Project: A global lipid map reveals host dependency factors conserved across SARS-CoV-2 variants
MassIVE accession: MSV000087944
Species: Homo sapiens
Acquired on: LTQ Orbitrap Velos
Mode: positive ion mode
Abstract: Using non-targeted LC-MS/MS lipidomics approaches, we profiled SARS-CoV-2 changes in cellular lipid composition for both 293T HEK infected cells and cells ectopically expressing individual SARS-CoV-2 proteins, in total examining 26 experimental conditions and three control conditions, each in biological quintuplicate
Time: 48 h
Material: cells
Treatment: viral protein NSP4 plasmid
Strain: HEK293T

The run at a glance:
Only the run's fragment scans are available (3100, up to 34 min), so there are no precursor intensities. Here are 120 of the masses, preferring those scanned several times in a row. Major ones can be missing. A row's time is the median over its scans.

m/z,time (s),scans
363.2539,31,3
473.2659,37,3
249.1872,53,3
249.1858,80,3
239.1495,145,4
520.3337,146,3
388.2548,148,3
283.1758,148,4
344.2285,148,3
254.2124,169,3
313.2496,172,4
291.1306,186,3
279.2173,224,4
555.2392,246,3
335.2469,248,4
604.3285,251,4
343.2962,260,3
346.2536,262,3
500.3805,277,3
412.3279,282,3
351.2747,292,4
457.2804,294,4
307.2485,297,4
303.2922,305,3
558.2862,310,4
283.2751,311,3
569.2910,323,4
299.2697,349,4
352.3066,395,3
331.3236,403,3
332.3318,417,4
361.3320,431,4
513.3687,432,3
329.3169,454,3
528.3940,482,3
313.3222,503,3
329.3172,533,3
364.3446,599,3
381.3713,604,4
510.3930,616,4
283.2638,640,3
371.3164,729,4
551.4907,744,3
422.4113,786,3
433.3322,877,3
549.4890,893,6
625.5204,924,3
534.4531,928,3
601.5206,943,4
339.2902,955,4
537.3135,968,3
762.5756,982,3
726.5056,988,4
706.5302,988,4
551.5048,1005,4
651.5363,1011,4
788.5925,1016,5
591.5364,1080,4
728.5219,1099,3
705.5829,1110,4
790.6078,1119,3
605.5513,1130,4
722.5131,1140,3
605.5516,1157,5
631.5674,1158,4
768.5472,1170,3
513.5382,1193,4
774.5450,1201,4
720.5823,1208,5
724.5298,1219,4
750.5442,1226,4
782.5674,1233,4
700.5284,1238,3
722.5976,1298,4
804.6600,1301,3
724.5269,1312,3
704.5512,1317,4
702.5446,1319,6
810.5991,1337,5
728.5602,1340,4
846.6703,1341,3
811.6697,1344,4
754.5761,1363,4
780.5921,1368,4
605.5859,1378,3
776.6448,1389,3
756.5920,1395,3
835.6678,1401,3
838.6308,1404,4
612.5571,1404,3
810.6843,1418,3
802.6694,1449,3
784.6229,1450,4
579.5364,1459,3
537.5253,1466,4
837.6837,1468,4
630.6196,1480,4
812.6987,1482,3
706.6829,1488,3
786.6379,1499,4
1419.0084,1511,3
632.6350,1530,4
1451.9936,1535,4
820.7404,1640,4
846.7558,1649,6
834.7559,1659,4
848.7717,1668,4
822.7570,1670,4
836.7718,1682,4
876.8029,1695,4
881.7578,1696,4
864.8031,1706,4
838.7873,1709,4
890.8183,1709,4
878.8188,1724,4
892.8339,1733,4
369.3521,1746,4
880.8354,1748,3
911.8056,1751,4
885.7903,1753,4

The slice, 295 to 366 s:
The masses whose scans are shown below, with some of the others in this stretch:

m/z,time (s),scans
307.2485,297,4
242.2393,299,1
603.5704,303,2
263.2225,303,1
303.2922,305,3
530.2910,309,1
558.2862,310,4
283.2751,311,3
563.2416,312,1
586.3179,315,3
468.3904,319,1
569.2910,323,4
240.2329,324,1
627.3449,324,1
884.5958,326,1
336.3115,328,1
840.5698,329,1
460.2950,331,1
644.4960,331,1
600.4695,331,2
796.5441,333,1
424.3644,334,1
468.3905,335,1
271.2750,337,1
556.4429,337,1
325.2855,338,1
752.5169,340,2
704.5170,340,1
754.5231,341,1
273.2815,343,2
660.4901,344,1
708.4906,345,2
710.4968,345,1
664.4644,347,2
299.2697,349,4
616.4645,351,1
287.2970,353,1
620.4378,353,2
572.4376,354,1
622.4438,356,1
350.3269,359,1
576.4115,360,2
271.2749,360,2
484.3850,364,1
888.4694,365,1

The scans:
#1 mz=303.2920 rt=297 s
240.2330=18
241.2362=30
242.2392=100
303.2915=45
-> Best ion formula, uncertain: C17H37N2O2+. The selected precursor is its M+2 isotope peak.

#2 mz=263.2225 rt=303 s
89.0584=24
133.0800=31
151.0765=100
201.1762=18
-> Composition C14H31O4+; not identified further. A better scan would help confirm this. Some main peaks are unassigned, so the spectrum may be mixed.

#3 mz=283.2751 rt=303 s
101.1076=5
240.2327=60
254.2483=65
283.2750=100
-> Ion C17H35N2O+, likely [M+H]+ of C17H34N2O; structure open.
Structure candidates for C17H34N2O [M+H]+, most likely first: 0.10 1-(1,4-diazepan-1-yl)dodecan-1-one, CCCCCCCCCCCC(=O)N1CCCNCC1; 0.04 N-methyl-N-pyrrolidin-3-yldodecanamide, CCCCCCCCCCCC(=O)N(C)C1CCNC1; 0.86 none of these
Peak formulas, by exact mass: m/z 283.2750 C17H35N2O+ precursor; m/z 254.2483 C16H32NO+ (loss of CH3N); m/z 240.2327 C15H30NO+ (loss of C2H5N); m/z 101.1076 C5H13N2+

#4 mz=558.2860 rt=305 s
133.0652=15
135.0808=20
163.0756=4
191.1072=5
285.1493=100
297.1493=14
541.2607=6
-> Ion C34H40NO6+, likely [M+NH4]+ of C34H36O6; structure open.
Peak formulas, by exact mass: m/z 541.2607 C34H37O6+ (loss of NH3); m/z 297.1493 C19H21O3+; m/z 285.1493 C18H21O3+; m/z 191.1072 C12H15O2+; m/z 163.0756 C10H11O2+; m/z 135.0808 C9H11O+; m/z 133.0652 C9H9O+

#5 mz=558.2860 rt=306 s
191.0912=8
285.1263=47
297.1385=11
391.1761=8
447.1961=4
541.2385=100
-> Composition C34H40NO6+; not identified further. A better scan would help confirm this. Some main peaks are unassigned, so the spectrum may be mixed.

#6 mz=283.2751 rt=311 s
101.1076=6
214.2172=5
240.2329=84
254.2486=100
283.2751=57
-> Ion C17H35N2O+, likely [M+H]+ of C17H34N2O; structure open.
Structure candidates for C17H34N2O [M+H]+, most likely first: 0.10 1-(1,4-diazepan-1-yl)dodecan-1-one, CCCCCCCCCCCC(=O)N1CCCNCC1; 0.04 N-methyl-N-pyrrolidin-3-yldodecanamide, CCCCCCCCCCCC(=O)N(C)C1CCNC1; 0.86 none of these
Peak formulas, by exact mass: m/z 283.2751 C17H35N2O+ precursor; m/z 254.2486 C16H32NO+ (loss of CH3N); m/z 240.2329 C15H30NO+ (loss of C2H5N); m/z 214.2172 C13H28NO+ (loss of C4H7N); m/z 101.1076 C5H13N2+

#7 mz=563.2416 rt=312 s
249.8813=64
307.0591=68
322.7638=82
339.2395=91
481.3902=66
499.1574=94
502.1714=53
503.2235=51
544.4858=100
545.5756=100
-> Comes out with scan 4, and together they fit one molecule, C34H36O6, as [M+NH4]+ there and [M+Na]+ here. The ion is then C34H36NaO6+.

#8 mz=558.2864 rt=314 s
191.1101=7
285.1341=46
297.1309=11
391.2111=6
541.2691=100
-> Composition C34H40NO6+; not identified further. A better scan would help confirm this. Some main peaks are unassigned, so the spectrum may be mixed.

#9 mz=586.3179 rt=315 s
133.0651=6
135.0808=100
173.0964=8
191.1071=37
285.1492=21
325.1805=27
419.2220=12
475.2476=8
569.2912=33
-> Tentatively CC(C)(c1ccc(O)cc1)c1ccc(OCC(O)COc2ccc(C(C)(C)c3ccc(OCC4CO4)cc3)cc2)cc1 (C36H40O6, [M+NH4]+). Class: Benzene and substituted derivatives.
Structure candidates for C36H40O6 [M+NH4]+, most likely first: 0.57 CC(C)(c1ccc(O)cc1)c1ccc(OCC(O)COc2ccc(C(C)(C)c3ccc(OCC4CO4)cc3)cc2)cc1; 0.12 CC1(C)c2ccc(cc2)OCC(O)COc2ccc(cc2)C(C)(C)c2ccc(cc2)OCC(O)COc2ccc1cc2; 0.31 none of these
Peak formulas, by exact mass: m/z 569.2912 C36H41O6+ (loss of NH3); m/z 475.2476 C30H35O5+; m/z 419.2220 C27H31O4+; m/z 325.1805 C21H25O3+; m/z 285.1492 C18H21O3+; m/z 191.1071 C12H15O2+; m/z 173.0964 C12H13O+; m/z 135.0808 C9H11O+; m/z 133.0651 C9H9O+

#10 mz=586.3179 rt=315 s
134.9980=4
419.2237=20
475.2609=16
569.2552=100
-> Composition C36H44NO6+; not identified further. A better scan would help confirm this. Some main peaks are unassigned, so the spectrum may be mixed.

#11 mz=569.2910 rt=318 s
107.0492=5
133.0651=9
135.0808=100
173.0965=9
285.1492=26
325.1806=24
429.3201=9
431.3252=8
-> Tentatively CC(C)(c1ccc(O)cc1)c1ccc(OCC(O)COc2ccc(C(C)(C)c3ccc(OCC4CO4)cc3)cc2)cc1 or a related isomer (C36H40O6, [M+H]+).
Peak formulas, by exact mass: m/z 325.1806 C21H25O3+; m/z 285.1492 C18H21O3+; m/z 173.0965 C12H13O+; m/z 135.0808 C9H11O+; m/z 133.0651 C9H9O+; m/z 107.0492 C7H7O+

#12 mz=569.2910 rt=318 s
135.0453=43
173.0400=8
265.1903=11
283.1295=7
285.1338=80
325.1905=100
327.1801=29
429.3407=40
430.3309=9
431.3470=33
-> Best ion formula, uncertain: C36H41O6+. A better scan would help confirm this. Some main peaks are unassigned, so the spectrum may be mixed.

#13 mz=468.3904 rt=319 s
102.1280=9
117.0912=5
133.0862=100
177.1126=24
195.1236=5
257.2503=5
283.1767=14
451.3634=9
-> Tentatively Hexaethylene glycol monododecyl ether, CCCCCCCCCCCCOCCOCCOCCOCCOCCOCCO or a related isomer (C24H50O7, [M+NH4]+).
Structure candidates for C24H50O7 [M+NH4]+, most likely first: 0.33 Hexaethylene glycol monododecyl ether, CCCCCCCCCCCCOCCOCCOCCOCCOCCOCCO; 0.67 none of these
Peak formulas, by exact mass: m/z 451.3634 C24H51O7+ (loss of NH3); m/z 283.1767 C12H27O7+; m/z 195.1236 C8H19O5+; m/z 117.0912 C6H13O2+

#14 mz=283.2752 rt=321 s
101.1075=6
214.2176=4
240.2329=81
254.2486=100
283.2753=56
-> Ion C17H35N2O+, likely [M+H]+ of C17H34N2O; structure open.
Structure candidates for C17H34N2O [M+H]+, most likely first: 0.10 1-(1,4-diazepan-1-yl)dodecan-1-one, CCCCCCCCCCCC(=O)N1CCCNCC1; 0.04 N-methyl-N-pyrrolidin-3-yldodecanamide, CCCCCCCCCCCC(=O)N(C)C1CCNC1; 0.86 none of these
Peak formulas, by exact mass: m/z 283.2753 C17H35N2O+ precursor; m/z 254.2486 C16H32NO+ (loss of CH3N); m/z 240.2329 C15H30NO+ (loss of C2H5N); m/z 214.2176 C13H28NO+ (loss of C4H7N); m/z 101.1075 C5H13N2+

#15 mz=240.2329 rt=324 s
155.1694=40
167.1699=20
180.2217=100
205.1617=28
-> Best ion formula, uncertain: C15H30NO+. A better scan would help confirm this. Some main peaks are unassigned, so the spectrum may be mixed.

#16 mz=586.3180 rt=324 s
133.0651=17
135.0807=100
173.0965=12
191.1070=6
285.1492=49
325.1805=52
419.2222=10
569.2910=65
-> Tentatively CC(C)(c1ccc(O)cc1)c1ccc(OCC(O)COc2ccc(C(C)(C)c3ccc(OCC4CO4)cc3)cc2)cc1 or a related isomer (C36H40O6, [M+NH4]+).
Structure candidates for C36H40O6 [M+NH4]+, most likely first: 0.39 CC(C)(c1ccc(O)cc1)c1ccc(OCC(O)COc2ccc(C(C)(C)c3ccc(OCC4CO4)cc3)cc2)cc1; 0.32 CC1(C)c2ccc(cc2)OCC(O)COc2ccc(cc2)C(C)(C)c2ccc(cc2)OCC(O)COc2ccc1cc2; 0.29 none of these
Peak formulas, by exact mass: m/z 569.2910 C36H41O6+ (loss of NH3); m/z 419.2222 C27H31O4+; m/z 325.1805 C21H25O3+; m/z 285.1492 C18H21O3+; m/z 191.1070 C12H15O2+; m/z 173.0965 C12H13O+; m/z 135.0807 C9H11O+; m/z 133.0651 C9H9O+

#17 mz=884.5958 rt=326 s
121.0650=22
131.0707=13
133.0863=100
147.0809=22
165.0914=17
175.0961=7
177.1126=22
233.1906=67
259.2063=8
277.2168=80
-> Ion C44H86NO16+, likely [M+NH4]+ of C44H82O16; structure open.
Structure candidates for C44H82O16 [M+NH4]+, most likely first: 0.42 CC(C)(C)CC(C)(C)c1ccc(OCCOCCOCCOCCOCCOCCOCCOCCOCCOCCOCCOCCOCCOCCOCCO)cc1; 0.12 CCCCCCCCc1ccc(OCCOCCOCCOCCOCCOCCOCCOCCOCCOCCOCCOCCOCCOCCOCCO)cc1; 0.46 none of these
Peak formulas, by exact mass: m/z 277.2168 C18H29O2+; m/z 259.2063 C18H27O+; m/z 233.1906 C16H25O+; m/z 177.1126 C8H17O4+; m/z 175.0961 C8H15O4+; m/z 165.0914 C10H13O2+; m/z 147.0809 C10H11O+; m/z 133.0863 C6H13O3+; m/z 131.0707 C6H11O3+; m/z 121.0650 C8H9O+

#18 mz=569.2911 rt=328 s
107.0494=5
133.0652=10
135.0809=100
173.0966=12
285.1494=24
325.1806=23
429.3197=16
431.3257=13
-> Tentatively CC(C)(c1ccc(O)cc1)c1ccc(OCC(O)COc2ccc(C(C)(C)c3ccc(OCC4CO4)cc3)cc2)cc1 or a related isomer (C36H40O6, [M+H]+).
Peak formulas, by exact mass: m/z 325.1806 C21H25O3+; m/z 285.1494 C18H21O3+; m/z 173.0966 C12H13O+; m/z 135.0809 C9H11O+; m/z 133.0652 C9H9O+; m/z 107.0494 C7H7O+

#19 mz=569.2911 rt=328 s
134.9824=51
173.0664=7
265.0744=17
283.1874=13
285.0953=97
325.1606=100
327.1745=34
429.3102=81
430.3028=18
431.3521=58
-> Best ion formula, uncertain: C36H41O6+. A better scan would help confirm this. Some main peaks are unassigned, so the spectrum may be mixed.

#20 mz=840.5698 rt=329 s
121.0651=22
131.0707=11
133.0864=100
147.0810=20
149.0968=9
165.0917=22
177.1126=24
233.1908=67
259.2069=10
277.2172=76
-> Ion C42H82NO15+, likely [M+NH4]+ of C42H78O15; structure open.
Structure candidates for C42H78O15 [M+NH4]+, most likely first: 0.45 Triton X-100.14, CC(C)(C)CC(C)(C)c1ccc(OCCOCCOCCOCCOCCOCCOCCOCCOCCOCCOCCOCCOCCOCCO)cc1; 0.15 CCCCCCCCc1ccc(OCCOCCOCCOCCOCCOCCOCCOCCOCCOCCOCCOCCOCCOCCO)cc1; 0.40 none of these
Peak formulas, by exact mass: m/z 277.2172 C18H29O2+; m/z 259.2069 C18H27O+; m/z 233.1908 C16H25O+; m/z 177.1126 C8H17O4+; m/z 165.0917 C10H13O2+; m/z 149.0968 C10H13O+; m/z 147.0810 C10H11O+; m/z 133.0864 C6H13O3+; m/z 131.0707 C6H11O3+; m/z 121.0651 C8H9O+

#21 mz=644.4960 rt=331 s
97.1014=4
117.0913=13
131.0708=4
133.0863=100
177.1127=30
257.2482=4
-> Tentatively CCCCCCCCCCCCOCCOCCOCCOCCOCCOCCOCCOCCOCCOCCO or a related isomer (C32H66O11, [M+NH4]+).
Peak formulas, by exact mass: m/z 257.2482 C16H33O2+; m/z 177.1127 C8H17O4+; m/z 133.0863 C6H13O3+; m/z 131.0708 C6H11O3+; m/z 117.0913 C6H13O2+; m/z 97.1014 C7H13+

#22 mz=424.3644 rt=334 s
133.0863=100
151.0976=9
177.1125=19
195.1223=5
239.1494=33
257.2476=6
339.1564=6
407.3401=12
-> Likely Laureth-5, CCCCCCCCCCCCOCCOCCOCCOCCOCCO or a close isomer (C22H46O6, [M+NH4]+).
Peak formulas, by exact mass: m/z 239.1494 C10H23O6+; m/z 195.1223 C8H19O5+; m/z 151.0976 C6H15O4+

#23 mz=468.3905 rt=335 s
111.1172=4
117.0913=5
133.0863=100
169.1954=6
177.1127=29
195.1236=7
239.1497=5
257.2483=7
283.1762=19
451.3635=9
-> Tentatively Hexaethylene glycol monododecyl ether, CCCCCCCCCCCCOCCOCCOCCOCCOCCOCCO or a related isomer (C24H50O7, [M+NH4]+).
Structure candidates for C24H50O7 [M+NH4]+, most likely first: 0.34 Hexaethylene glycol monododecyl ether, CCCCCCCCCCCCOCCOCCOCCOCCOCCOCCO; 0.66 none of these
Peak formulas, by exact mass: m/z 451.3635 C24H51O7+ (loss of NH3); m/z 283.1762 C12H27O7+; m/z 257.2483 C16H33O2+; m/z 239.1497 C10H23O6+; m/z 195.1236 C8H19O5+; m/z 169.1954 C12H25+; m/z 117.0913 C6H13O2+; m/z 111.1172 C8H15+

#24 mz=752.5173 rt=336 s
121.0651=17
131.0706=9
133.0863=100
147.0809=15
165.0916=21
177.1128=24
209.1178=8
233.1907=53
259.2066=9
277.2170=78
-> Tentatively CC(C)(C)CC(C)(C)c1ccc(OCCOCCOCCOCCOCCOCCOCCOCCOCCOCCOCCOCCO)cc1 or a related isomer (C38H70O13, [M+NH4]+).
Structure candidates for C38H70O13 [M+NH4]+, most likely first: 0.42 CC(C)(C)CC(C)(C)c1ccc(OCCOCCOCCOCCOCCOCCOCCOCCOCCOCCOCCOCCO)cc1; 0.17 CCCCCCCCc1ccc(OCCOCCOCCOCCOCCOCCOCCOCCOCCOCCOCCOCCO)cc1; 0.41 none of these
Peak formulas, by exact mass: m/z 277.2170 C18H29O2+; m/z 259.2066 C18H27O+; m/z 233.1907 C16H25O+; m/z 209.1178 C12H17O3+; m/z 177.1128 C8H17O4+; m/z 165.0916 C10H13O2+; m/z 147.0809 C10H11O+; m/z 133.0863 C6H13O3+; m/z 131.0706 C6H11O3+; m/z 121.0651 C8H9O+

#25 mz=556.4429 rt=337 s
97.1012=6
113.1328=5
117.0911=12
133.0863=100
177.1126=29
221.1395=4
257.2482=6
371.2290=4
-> Tentatively Octaethylene glycol monododecyl ether, CCCCCCCCCCCCOCCOCCOCCOCCOCCOCCOCCOCCO or a related isomer (C28H58O9, [M+NH4]+). Class: Organooxygen compounds.
Peak formulas, by exact mass: m/z 371.2290 C16H35O9+; m/z 257.2482 C16H33O2+; m/z 221.1395 C10H21O5+; m/z 177.1126 C8H17O4+; m/z 133.0863 C6H13O3+; m/z 117.0911 C6H13O2+; m/z 113.1328 C8H17+; m/z 97.1012 C7H13+

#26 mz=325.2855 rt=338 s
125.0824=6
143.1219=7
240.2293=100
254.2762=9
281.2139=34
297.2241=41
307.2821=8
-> Best ion formula, uncertain: C19H37N2O2+. Some main peaks are unassigned, so the spectrum may be mixed.

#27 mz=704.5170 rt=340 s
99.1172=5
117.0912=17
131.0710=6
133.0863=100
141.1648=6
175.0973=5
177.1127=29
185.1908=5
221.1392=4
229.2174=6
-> Tentatively CCCCCCCCCCOCCOCCOCCOCCOCCOCCOCCOCCOCCOCCOCCOCCO or a related isomer (C34H70O13, [M+NH4]+).
Peak formulas, by exact mass: m/z 229.2174 C14H29O2+; m/z 221.1392 C10H21O5+; m/z 185.1908 C12H25O+; m/z 177.1127 C8H17O4+; m/z 175.0973 C8H15O4+; m/z 141.1648 C10H21+; m/z 133.0863 C6H13O3+; m/z 131.0710 C6H11O3+; m/z 117.0912 C6H13O2+; m/z 99.1172 C7H15+

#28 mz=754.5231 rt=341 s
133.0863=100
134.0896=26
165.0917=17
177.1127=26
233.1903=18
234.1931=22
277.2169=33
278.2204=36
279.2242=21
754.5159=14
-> Fragments with one fitting formula: 165.0917 C10H13O2+, 133.0863 C6H13O3+. Often a marker: 133.0863 (polyethylene glycol unit); isomers are possible.

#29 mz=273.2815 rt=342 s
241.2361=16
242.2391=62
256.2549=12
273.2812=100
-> Precursor loses NH3 to 256.2549, CH5N to 242.2391.

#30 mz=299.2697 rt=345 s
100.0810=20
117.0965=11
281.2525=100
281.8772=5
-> Composition C17H35N2O2+; not identified further. A better scan would help confirm this. Some main peaks are unassigned, so the spectrum may be mixed.

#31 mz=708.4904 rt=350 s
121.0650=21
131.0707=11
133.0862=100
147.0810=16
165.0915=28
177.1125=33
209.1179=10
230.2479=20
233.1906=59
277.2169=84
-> Ion C36H70NO12+, likely [M+NH4]+ of C36H66O12; structure open.
Structure candidates for C36H66O12 [M+NH4]+, most likely first: 0.44 Octoxynol-11, CC(C)(C)CC(C)(C)c1ccc(OCCOCCOCCOCCOCCOCCOCCOCCOCCOCCOCCO)cc1; 0.20 CCCCCCCCc1ccc(OCCOCCOCCOCCOCCOCCOCCOCCOCCOCCOCCO)cc1; 0.36 none of these
Peak formulas, by exact mass: m/z 277.2169 C18H29O2+; m/z 233.1906 C16H25O+; m/z 230.2479 C14H32NO+; m/z 209.1179 C12H17O3+; m/z 177.1125 C8H17O4+; m/z 165.0915 C10H13O2+; m/z 147.0810 C10H11O+; m/z 133.0862 C6H13O3+; m/z 131.0707 C6H11O3+; m/z 121.0650 C8H9O+

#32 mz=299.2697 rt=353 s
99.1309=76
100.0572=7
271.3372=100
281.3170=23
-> Composition C17H35N2O2+; not identified further. A better scan would help confirm this. Some main peaks are unassigned, so the spectrum may be mixed.

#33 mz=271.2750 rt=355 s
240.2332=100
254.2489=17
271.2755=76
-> Tentatively N-[3-(methylamino)propyl]dodecanamide, CCCCCCCCCCCC(=O)NCCCNC or a related isomer (C16H34N2O, [M+H]+).
Peak formulas, by exact mass: m/z 271.2755 C16H35N2O+ precursor; m/z 254.2489 C16H32NO+ (loss of NH3); m/z 240.2332 C15H30NO+ (loss of CH5N)

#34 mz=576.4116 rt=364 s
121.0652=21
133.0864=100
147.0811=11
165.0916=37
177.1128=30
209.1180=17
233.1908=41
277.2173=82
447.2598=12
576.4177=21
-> Tentatively Anapoe-X-114, CC(C)(C)CC(C)(C)c1ccc(OCCOCCOCCOCCOCCOCCOCCOCCO)cc1 (C30H54O9, [M+NH4]+).
Structure candidates for C30H54O9 [M+NH4]+, most likely first: 0.61 Anapoe-X-114, CC(C)(C)CC(C)(C)c1ccc(OCCOCCOCCOCCOCCOCCOCCOCCO)cc1; 0.39 none of these
Peak formulas, by exact mass: m/z 576.4177 C30H58NO9+ precursor; m/z 447.2598 C22H39O9+; m/z 277.2173 C18H29O2+; m/z 233.1908 C16H25O+; m/z 209.1180 C12H17O3+; m/z 177.1128 C8H17O4+; m/z 165.0916 C10H13O2+; m/z 147.0811 C10H11O+; m/z 133.0864 C6H13O3+; m/z 121.0652 C8H9O+

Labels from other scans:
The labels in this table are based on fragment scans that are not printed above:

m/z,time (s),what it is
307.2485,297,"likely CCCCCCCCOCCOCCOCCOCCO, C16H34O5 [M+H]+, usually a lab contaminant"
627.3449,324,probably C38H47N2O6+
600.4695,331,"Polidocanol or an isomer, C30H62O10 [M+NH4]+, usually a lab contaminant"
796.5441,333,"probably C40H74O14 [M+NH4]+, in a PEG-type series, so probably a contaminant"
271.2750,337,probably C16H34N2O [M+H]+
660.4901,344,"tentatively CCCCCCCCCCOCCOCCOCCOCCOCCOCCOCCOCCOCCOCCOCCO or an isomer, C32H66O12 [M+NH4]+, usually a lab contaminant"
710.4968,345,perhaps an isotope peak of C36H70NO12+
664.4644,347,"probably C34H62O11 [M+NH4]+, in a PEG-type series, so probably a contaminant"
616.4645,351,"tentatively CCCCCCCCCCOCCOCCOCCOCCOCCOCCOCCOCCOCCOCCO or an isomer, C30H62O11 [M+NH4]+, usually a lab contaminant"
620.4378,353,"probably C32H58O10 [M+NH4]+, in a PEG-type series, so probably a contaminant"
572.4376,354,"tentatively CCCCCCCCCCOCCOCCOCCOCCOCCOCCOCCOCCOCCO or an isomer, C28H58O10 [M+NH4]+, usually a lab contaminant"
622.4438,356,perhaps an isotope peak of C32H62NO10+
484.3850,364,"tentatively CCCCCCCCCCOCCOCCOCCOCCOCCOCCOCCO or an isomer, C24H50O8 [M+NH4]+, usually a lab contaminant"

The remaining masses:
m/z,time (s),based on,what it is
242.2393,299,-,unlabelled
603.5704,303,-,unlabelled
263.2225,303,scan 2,"probably C14H31O4+ (the spectrum may be mixed), in a PEG-type series, so probably a contaminant"
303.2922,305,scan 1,perhaps an isotope peak of C17H37N2O2+
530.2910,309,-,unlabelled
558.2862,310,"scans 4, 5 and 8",probably C34H36O6 [M+NH4]+
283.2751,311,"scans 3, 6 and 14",probably C17H34N2O [M+H]+
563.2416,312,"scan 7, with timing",probably [M+Na]+ of the molecule that gives 558.2862 (C34H36O6)
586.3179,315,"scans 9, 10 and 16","tentatively CC(C)(c1ccc(O)cc1)c1ccc(OCC(O)COc2ccc(C(C)(C)c3ccc(OCC4CO4)cc3)cc2)cc1, C36H40O6 [M+NH4]+, usually a lab contaminant"
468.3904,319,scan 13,"tentatively Hexaethylene glycol monododecyl ether or an isomer, C24H50O7 [M+NH4]+, usually a lab contaminant"
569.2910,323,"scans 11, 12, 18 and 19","tentatively CC(C)(c1ccc(O)cc1)c1ccc(OCC(O)COc2ccc(C(C)(C)c3ccc(OCC4CO4)cc3)cc2)cc1 or an isomer, C36H40O6 [M+H]+, usually a lab contaminant"
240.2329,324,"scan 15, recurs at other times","tentatively C15H30NO+ (the spectrum may be mixed) (perhaps background, or a peak's tail)"
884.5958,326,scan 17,"probably C44H82O16 [M+NH4]+, in a PEG-type series, so probably a contaminant"
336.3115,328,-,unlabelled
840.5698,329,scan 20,"probably C42H78O15 [M+NH4]+, in a PEG-type series, so probably a contaminant"
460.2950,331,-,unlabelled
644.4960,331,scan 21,"tentatively CCCCCCCCCCCCOCCOCCOCCOCCOCCOCCOCCOCCOCCOCCO or an isomer, C32H66O11 [M+NH4]+, usually a lab contaminant"
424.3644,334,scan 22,"likely Laureth-5 or an isomer, C22H46O6 [M+NH4]+, usually a lab contaminant"
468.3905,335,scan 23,"tentatively Hexaethylene glycol monododecyl ether or an isomer, C24H50O7 [M+NH4]+, usually a lab contaminant"
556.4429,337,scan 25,"tentatively Octaethylene glycol monododecyl ether or an isomer, C28H58O9 [M+NH4]+, usually a lab contaminant"
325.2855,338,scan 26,tentatively C19H37N2O2+ (the spectrum may be mixed)
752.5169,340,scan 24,"tentatively CC(C)(C)CC(C)(C)c1ccc(OCCOCCOCCOCCOCCOCCOCCOCCOCCOCCOCCOCCO)cc1 or an isomer, C38H70O13 [M+NH4]+, usually a lab contaminant"
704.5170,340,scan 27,"tentatively CCCCCCCCCCOCCOCCOCCOCCOCCOCCOCCOCCOCCOCCOCCOCCO or an isomer, C34H70O13 [M+NH4]+, usually a lab contaminant"
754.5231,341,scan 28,unlabelled
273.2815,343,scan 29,unlabelled
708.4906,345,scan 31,"probably C36H66O12 [M+NH4]+, in a PEG-type series, so probably a contaminant"
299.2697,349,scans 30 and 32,probably C17H35N2O2+ (the spectrum may be mixed)
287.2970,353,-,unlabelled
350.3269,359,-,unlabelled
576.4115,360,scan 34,"tentatively Anapoe-X-114, C30H54O9 [M+NH4]+, usually a lab contaminant"
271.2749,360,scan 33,"tentatively N-[3-(methylamino)propyl]dodecanamide or an isomer, C16H34N2O [M+H]+, usually a lab contaminant"
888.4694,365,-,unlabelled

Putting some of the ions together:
- At 310 s, 2 masses probably come from one molecule, C34H36O6: 558.2862 [M+NH4]+ and 563.2416 [M+Na]+.